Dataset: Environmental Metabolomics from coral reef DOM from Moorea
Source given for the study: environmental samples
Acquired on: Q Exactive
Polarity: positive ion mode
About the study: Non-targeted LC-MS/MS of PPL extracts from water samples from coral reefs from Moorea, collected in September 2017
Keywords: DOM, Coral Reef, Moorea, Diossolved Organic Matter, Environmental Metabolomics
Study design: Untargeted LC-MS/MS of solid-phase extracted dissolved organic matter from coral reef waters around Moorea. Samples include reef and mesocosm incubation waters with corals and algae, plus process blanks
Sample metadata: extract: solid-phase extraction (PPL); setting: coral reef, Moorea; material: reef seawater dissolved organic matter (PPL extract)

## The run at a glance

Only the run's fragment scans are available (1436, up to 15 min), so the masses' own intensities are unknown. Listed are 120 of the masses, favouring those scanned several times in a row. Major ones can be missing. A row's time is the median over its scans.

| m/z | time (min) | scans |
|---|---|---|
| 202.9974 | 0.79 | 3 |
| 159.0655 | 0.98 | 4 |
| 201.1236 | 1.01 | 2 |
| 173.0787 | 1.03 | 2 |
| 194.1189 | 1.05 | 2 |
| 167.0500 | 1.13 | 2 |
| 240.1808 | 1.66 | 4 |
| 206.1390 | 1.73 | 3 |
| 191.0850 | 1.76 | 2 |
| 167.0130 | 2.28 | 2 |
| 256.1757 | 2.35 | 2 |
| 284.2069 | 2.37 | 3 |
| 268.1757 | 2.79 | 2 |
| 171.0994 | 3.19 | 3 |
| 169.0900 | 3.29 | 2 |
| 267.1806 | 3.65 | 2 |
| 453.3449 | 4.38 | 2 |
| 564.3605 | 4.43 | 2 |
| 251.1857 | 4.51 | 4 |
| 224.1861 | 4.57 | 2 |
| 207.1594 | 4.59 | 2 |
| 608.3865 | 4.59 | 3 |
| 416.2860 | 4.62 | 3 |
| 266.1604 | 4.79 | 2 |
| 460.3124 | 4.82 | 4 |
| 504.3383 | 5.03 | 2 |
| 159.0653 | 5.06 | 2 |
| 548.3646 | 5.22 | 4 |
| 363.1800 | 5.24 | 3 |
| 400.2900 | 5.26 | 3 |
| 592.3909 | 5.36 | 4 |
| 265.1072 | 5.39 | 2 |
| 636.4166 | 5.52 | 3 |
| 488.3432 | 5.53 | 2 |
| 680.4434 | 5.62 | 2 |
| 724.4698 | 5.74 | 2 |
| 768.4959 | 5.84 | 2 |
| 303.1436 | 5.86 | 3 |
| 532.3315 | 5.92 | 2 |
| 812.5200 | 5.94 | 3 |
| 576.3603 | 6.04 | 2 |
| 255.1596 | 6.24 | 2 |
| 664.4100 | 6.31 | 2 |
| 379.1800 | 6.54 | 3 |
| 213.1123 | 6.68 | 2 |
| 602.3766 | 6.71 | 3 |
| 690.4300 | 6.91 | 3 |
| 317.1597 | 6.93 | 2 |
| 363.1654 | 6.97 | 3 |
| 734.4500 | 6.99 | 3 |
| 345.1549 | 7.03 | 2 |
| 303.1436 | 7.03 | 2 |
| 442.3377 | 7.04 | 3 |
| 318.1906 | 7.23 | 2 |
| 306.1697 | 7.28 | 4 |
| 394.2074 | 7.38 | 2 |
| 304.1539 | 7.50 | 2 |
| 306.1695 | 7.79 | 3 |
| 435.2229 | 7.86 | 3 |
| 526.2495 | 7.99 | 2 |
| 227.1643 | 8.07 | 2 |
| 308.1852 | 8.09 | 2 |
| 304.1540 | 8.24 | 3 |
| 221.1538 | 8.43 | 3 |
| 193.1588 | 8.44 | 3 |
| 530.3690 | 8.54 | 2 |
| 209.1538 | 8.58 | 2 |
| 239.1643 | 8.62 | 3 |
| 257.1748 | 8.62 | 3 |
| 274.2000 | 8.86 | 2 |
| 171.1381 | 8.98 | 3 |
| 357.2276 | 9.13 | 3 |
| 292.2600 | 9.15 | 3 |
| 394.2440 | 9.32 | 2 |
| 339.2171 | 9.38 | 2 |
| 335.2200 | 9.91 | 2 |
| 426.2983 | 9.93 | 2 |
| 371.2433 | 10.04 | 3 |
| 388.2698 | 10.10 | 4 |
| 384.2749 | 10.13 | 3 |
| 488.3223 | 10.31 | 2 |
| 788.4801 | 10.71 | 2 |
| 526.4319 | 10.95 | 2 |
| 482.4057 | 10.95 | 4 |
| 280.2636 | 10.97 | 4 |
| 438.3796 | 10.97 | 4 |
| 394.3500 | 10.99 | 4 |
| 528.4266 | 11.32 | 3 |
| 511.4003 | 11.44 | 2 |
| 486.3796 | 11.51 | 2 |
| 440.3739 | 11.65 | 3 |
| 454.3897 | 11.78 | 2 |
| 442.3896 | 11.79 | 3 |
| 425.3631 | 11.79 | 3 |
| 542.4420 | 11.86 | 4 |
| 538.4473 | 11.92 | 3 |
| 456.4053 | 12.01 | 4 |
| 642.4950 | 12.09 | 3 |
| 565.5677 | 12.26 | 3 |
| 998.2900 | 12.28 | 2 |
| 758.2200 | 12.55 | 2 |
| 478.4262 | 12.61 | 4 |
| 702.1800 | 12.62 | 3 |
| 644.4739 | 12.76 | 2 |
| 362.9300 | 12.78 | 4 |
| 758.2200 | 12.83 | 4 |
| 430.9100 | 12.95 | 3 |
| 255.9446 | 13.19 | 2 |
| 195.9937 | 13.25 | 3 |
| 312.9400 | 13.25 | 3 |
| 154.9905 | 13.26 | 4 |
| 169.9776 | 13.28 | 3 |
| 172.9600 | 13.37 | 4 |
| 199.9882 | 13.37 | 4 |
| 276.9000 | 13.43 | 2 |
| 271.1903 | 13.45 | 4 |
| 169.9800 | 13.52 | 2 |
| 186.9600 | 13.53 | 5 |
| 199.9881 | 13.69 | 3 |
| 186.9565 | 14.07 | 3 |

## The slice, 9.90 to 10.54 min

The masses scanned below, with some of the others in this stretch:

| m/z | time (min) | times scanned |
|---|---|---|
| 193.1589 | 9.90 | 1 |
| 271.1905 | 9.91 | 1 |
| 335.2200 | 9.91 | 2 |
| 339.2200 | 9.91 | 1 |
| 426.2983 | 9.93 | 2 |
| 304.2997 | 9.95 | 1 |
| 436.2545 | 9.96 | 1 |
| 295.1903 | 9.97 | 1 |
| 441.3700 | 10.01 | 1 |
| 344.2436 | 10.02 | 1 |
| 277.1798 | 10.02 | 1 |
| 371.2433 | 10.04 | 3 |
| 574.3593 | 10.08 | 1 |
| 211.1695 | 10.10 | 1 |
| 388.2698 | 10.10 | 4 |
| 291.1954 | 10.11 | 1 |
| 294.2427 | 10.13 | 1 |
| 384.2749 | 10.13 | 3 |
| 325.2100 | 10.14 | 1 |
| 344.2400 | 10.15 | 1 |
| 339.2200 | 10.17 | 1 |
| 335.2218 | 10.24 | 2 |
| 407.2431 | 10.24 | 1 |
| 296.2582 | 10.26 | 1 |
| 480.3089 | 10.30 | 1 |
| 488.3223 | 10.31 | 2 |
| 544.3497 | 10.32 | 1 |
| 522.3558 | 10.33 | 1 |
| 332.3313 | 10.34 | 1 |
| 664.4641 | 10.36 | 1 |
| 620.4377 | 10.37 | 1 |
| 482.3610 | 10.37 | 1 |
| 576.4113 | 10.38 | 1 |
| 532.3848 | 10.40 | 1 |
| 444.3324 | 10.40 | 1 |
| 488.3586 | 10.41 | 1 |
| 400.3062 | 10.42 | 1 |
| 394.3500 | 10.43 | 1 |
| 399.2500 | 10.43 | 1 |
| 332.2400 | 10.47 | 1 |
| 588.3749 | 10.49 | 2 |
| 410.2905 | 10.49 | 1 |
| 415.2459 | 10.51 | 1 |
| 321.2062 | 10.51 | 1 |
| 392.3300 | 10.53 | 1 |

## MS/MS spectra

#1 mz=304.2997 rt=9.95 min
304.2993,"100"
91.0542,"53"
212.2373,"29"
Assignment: Benzododecinium, CCCCCCCCCCCC[N+](C)(C)Cc1ccccc1 or a close isomer (C21H38N, [M]+). Estimated probability 0.97. Class: Benzene and substituted derivatives.

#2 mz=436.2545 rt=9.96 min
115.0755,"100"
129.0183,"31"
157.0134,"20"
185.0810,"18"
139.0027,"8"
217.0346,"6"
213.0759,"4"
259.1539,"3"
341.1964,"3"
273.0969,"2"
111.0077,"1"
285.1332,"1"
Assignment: [M+NH4]+ of C20H34O9; a weak lead is CCCCOC(=O)COC(=O)CC(O)(CC(=O)OCCCC)C(=O)OCCCC or something close to it. Estimated probability 0.52. Class: Carboxylic acids and derivatives.

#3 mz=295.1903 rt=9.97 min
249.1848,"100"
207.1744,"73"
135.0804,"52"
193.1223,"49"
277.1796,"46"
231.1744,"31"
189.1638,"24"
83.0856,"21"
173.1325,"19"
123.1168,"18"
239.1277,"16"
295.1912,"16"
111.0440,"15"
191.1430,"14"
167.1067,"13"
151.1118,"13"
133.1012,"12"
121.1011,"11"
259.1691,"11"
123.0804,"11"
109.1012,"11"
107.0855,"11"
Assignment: Assigned product ions: 249.1848 C16H25O2+, 207.1744 C14H23O+, 193.1223 C12H17O2+, 135.0804 C9H11O+. Tentative composition C17H27O4+. Estimated probability 0.89.

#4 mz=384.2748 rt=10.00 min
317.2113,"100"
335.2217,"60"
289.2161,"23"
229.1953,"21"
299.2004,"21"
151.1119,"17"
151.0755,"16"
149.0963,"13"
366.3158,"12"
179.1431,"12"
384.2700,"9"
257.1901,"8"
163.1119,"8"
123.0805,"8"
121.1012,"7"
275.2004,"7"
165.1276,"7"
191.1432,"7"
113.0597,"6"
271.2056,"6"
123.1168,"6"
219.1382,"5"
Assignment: Peaks explained: 335.2217 C20H31O4+, 317.2113 C20H29O3+, 299.2004 C20H27O2+, 289.2161 C19H29O2+, 151.1119 C10H15O+, 151.0755 C9H11O2+. Likely formula C21H34O5 ([M+NH4]+, ion C21H38NO5+). Estimated probability 0.98.

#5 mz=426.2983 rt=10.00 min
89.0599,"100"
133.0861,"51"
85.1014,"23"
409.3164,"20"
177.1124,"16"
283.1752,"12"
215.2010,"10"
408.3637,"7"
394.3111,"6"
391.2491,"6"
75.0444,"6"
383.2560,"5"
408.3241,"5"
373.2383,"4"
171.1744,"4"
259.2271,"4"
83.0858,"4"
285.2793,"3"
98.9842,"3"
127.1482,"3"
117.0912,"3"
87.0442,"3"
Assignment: Tentative composition C20H45NO6P+. Estimated probability 0.89. Class: Glycerophospholipids.

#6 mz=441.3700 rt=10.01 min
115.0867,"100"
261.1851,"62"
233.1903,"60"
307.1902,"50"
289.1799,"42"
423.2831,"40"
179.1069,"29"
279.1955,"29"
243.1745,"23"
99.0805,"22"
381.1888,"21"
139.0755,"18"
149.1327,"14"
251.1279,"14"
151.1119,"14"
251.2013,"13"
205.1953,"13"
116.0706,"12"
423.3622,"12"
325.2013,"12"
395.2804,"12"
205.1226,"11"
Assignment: Likely formula C25H48N2O4 ([M+H]+, ion C25H49N2O4+). Estimated probability 0.82.

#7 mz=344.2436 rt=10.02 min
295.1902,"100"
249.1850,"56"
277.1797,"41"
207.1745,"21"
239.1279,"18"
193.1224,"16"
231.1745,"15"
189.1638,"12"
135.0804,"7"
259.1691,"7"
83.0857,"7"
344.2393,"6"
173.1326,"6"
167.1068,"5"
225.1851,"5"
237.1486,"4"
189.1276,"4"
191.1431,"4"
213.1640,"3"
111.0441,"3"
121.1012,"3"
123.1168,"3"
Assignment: Peaks explained: 295.1902 C17H27O4+, 277.1797 C17H25O3+, 249.1850 C16H25O2+, 231.1745 C16H23O+, 207.1745 C14H23O+, 189.1638 C14H21+. Likely formula C18H30O5 ([M+NH4]+, ion C18H34NO5+). Estimated probability 0.96.

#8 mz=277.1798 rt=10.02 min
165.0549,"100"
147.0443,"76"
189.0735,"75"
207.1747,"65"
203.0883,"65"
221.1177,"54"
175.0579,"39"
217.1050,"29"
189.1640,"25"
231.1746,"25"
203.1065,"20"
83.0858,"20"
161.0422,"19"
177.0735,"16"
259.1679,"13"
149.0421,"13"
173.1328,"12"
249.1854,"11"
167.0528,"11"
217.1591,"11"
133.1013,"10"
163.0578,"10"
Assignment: Losses from the precursor: CO to 249.1854, CH2O2 to 231.1746, C4H8 to 221.1177, C2H4O2 to 217.1591. Fragments: 165.0549 C9H9O3+, 147.0443 C9H7O2+. Likely formula C17H24O3 ([M+H]+, ion C17H25O3+). Estimated probability 0.88.
Chance of each structure for C17H24O3 [M+H]+: 3,5-Di-tert-butyl-4-hydroxycinnamic acid, (E)-, CC(C)(C)c1cc(C=CC(=O)O)cc(C(C)(C)C)c1O (0.44) | none of these (0.56)

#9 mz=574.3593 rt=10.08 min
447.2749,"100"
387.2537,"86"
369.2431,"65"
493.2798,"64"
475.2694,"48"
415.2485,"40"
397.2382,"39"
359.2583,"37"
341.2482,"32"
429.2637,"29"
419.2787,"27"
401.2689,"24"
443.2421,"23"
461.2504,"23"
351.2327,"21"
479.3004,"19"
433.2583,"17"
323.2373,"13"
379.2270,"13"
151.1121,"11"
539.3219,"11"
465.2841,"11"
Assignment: Losses from the precursor: H2O + NH3 to 539.3219. Peaks explained: 493.2798 C27H41O8+, 479.3004 C27H43O7+, 475.2694 C27H39O7+, 447.2749 C26H39O6+, 443.2421 C26H35O6+, 429.2637 C26H37O5+. Tentative composition C29H52NO10+. Much of the strong signal is not assigned to this ion.

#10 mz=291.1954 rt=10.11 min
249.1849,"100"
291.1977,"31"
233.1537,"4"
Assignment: Peaks explained: 249.1849 C16H25O2+, 233.1537 C15H21O2+. The ion is C18H27O3+. Estimated probability 0.99.

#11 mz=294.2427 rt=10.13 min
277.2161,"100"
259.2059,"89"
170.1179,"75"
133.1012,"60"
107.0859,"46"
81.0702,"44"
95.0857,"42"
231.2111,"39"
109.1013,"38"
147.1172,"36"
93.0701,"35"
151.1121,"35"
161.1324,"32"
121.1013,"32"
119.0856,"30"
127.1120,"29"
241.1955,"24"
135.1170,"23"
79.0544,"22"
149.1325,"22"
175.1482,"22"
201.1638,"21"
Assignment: The ion is C18H32NO2+. Estimated probability 1.00.

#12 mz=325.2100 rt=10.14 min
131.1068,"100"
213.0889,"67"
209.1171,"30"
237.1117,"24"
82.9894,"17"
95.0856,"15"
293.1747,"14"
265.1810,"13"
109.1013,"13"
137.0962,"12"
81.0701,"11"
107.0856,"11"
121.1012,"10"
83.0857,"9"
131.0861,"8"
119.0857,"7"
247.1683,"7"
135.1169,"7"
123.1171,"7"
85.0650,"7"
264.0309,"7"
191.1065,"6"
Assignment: By mass alone: 131.1068 C7H15O2+, 109.1013 C8H13+, 107.0856 C8H11+, 95.0856 C7H11+, 81.0701 C6H9+.

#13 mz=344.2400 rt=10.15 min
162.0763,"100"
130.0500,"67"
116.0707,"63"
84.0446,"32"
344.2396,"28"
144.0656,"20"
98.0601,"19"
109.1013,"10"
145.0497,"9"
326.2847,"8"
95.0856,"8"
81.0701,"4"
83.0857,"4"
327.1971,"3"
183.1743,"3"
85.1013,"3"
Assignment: By mass alone: 144.0656 C6H10NO3+, 130.0500 C5H8NO3+, 116.0707 C5H10NO2+, 98.0601 C5H8NO+, 84.0446 C4H6NO+. Possible markers: 84.0446 (glutamate or glutamine fragment).

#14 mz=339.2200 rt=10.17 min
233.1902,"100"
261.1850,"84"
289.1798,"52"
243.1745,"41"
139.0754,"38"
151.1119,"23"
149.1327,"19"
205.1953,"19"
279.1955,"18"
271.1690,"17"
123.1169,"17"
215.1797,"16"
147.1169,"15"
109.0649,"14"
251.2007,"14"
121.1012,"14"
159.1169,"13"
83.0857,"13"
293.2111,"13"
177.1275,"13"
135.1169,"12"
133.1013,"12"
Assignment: By mass alone: 151.1119 C10H15O+, 149.1327 C11H17+, 147.1169 C11H15+, 123.1169 C9H15+, 109.0649 C7H9O+.

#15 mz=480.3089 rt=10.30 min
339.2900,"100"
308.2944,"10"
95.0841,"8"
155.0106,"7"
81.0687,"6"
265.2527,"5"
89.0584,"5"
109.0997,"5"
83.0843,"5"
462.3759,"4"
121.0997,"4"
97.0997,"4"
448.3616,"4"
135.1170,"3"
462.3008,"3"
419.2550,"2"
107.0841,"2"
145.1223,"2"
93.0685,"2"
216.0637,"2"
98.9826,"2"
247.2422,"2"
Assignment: Level 3: LPE 18:1 | C23H46NO7P | [M+H]+. Double-bond position and branching are not determined.

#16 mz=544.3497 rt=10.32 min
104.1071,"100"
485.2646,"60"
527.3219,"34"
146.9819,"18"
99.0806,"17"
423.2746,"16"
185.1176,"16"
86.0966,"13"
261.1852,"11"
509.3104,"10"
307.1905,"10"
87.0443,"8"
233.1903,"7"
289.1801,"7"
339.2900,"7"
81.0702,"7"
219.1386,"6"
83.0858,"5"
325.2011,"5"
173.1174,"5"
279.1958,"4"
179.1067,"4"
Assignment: Assigned ions: 527.3219 C28H47O9+, 423.2746 C24H39O6+, 185.1176 C10H17O3+, 99.0806 C6H11O+. The ion is C28H50NO9+. Estimated probability 0.91.

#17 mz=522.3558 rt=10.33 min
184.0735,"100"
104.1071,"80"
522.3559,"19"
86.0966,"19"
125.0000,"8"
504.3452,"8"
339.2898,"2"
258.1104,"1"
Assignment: Assigned ions: 504.3452 C26H51NO6P+, 184.0735 C5H15NO4P+, 125.0000 C2H6O4P+, 104.1071 C5H14NO+, 86.0966 C5H12N+. [M+H]+ of LPC 18:1, C26H52NO7P (rule-based lipid annotation).

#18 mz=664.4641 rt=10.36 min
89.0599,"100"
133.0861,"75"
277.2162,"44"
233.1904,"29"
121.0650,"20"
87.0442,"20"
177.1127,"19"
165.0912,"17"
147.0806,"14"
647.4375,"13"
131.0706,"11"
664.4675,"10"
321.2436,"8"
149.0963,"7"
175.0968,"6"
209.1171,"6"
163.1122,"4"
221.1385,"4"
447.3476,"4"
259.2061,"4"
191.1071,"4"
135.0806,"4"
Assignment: Level 3: related to the [M+NH4]+ ion of Nonoxynol-9, CCCCCCCCCc1ccc(OCCOCCOCCOCCOCCOCCOCCOCCOCCO)cc1, with +CH2O (+30.0106 Da). So [M+NH4]+ of C34H62O11. The link is tentative.

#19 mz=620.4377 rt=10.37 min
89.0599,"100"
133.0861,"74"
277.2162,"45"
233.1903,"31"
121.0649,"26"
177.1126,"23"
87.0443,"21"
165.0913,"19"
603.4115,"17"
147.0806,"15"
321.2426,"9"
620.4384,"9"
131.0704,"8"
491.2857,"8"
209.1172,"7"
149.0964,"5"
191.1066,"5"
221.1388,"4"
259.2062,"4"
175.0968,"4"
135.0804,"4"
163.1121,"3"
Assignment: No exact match. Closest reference: Nonoxynol-9, CCCCCCCCCc1ccc(OCCOCCOCCOCCOCCOCCOCCOCCOCCO)cc1 ([M+NH4]+ 634.4525), shifted by -14.0157 (-CH2). Ion C32H62NO10+, neutral C32H58O10. Suggests one CH2 fewer (demethylated form or lower homolog). The scaffold is a hypothesis.

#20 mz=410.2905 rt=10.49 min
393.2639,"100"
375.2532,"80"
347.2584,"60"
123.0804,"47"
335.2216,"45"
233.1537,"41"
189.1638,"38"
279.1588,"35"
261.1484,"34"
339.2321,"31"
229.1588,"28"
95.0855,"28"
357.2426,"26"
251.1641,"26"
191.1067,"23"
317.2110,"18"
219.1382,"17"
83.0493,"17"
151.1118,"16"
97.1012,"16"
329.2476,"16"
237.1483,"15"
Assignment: Likely formula C23H36O5 ([M+NH4]+, ion C23H40NO5+). Estimated probability 0.98.

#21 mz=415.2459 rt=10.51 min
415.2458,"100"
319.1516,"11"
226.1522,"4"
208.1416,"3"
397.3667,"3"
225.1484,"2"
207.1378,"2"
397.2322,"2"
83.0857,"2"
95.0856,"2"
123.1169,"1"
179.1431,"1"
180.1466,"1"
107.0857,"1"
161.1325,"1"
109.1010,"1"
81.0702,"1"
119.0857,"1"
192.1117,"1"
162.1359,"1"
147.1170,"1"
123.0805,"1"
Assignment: Elutes with scan 20, and the two masses fit one molecule, C23H36O5, as [M+NH4]+ there and [M+Na]+ here. So this ion is probably C23H36NaO5+.

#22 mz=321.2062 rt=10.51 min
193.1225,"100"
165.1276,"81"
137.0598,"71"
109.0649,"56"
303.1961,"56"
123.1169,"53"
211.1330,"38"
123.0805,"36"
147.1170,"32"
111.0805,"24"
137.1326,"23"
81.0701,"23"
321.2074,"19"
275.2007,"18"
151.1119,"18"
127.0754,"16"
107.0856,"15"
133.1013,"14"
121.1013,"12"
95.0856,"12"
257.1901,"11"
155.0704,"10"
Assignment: Fragments: 193.1225 C12H17O2+, 165.1276 C11H17O+, 137.0598 C8H9O2+, 109.0649 C7H9O+. The ion is C19H29O4+. Estimated probability 1.00.

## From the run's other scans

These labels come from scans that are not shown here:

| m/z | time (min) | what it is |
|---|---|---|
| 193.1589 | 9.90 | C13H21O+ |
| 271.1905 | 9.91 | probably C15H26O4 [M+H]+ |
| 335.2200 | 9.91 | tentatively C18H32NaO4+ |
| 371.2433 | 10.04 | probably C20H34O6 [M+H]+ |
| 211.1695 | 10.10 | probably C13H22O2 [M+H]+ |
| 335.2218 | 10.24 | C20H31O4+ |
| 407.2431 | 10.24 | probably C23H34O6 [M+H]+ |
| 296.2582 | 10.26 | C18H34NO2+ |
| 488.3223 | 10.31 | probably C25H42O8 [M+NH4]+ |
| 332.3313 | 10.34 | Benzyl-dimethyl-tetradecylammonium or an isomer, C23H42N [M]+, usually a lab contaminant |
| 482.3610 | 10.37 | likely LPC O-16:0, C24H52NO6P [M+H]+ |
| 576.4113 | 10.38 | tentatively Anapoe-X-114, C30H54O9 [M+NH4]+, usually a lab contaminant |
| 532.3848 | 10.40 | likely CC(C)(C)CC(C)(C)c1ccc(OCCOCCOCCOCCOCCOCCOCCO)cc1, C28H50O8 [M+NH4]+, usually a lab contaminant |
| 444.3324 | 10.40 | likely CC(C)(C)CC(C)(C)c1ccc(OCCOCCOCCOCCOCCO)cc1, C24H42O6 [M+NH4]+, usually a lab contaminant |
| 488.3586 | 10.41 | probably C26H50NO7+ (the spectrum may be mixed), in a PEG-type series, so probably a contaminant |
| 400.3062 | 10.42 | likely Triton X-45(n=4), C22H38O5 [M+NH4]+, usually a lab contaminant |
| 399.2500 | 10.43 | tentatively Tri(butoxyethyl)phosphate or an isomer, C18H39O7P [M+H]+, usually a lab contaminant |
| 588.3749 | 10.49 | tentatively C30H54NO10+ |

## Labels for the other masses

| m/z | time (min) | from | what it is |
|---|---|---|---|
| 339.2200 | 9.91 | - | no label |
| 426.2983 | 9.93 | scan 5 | tentatively C20H45NO6P+ |
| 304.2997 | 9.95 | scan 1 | Benzododecinium or an isomer, C21H38N [M]+, usually a lab contaminant |
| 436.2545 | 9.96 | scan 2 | tentatively CCCCOC(=O)COC(=O)CC(O)(CC(=O)OCCCC)C(=O)OCCCC or an isomer, C20H34O9 [M+NH4]+, usually a lab contaminant |
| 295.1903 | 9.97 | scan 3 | tentatively C17H27O4+ |
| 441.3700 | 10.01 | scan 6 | probably C25H48N2O4 [M+H]+ |
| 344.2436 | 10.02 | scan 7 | probably C18H30O5 [M+NH4]+ |
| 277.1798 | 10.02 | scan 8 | probably C17H24O3 [M+H]+ |
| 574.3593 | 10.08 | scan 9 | tentatively C29H52NO10+ (the spectrum may be mixed) |
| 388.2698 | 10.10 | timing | probably [M+NH4]+ of the molecule that gives 371.2433 (C20H34O6) |
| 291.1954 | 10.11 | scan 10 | C18H27O3+ |
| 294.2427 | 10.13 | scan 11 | C18H32NO2+ |
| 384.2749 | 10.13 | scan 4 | probably C21H34O5 [M+NH4]+ |
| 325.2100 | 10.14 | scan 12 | no label |
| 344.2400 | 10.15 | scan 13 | no label |
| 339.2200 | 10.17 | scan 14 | no label |
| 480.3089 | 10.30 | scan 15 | LPE 18:1, C23H46NO7P [M+H]+ |
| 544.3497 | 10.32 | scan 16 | C28H50NO9+ |
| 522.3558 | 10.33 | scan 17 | LPC 18:1, C26H52NO7P [M+H]+ |
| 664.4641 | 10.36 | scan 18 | probably C34H62O11 [M+NH4]+, in a PEG-type series, so probably a contaminant |
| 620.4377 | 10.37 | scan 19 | probably C32H58O10 [M+NH4]+, in a PEG-type series, so probably a contaminant |
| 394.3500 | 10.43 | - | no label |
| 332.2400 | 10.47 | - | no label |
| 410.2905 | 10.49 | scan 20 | probably C23H36O5 [M+NH4]+ |
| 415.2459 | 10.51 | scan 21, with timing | probably [M+Na]+ of the molecule that gives 410.2905 (C23H36O5) |
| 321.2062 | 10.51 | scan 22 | C19H29O4+ |
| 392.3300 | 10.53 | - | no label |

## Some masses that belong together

- At 10.04 min, 2 masses probably come from one molecule, C20H34O6: 371.2433 [M+H]+ and 388.2698 [M+NH4]+.
- At 10.49 min, 2 masses probably come from one molecule, C23H36O5: 410.2905 [M+NH4]+ and 415.2459 [M+Na]+.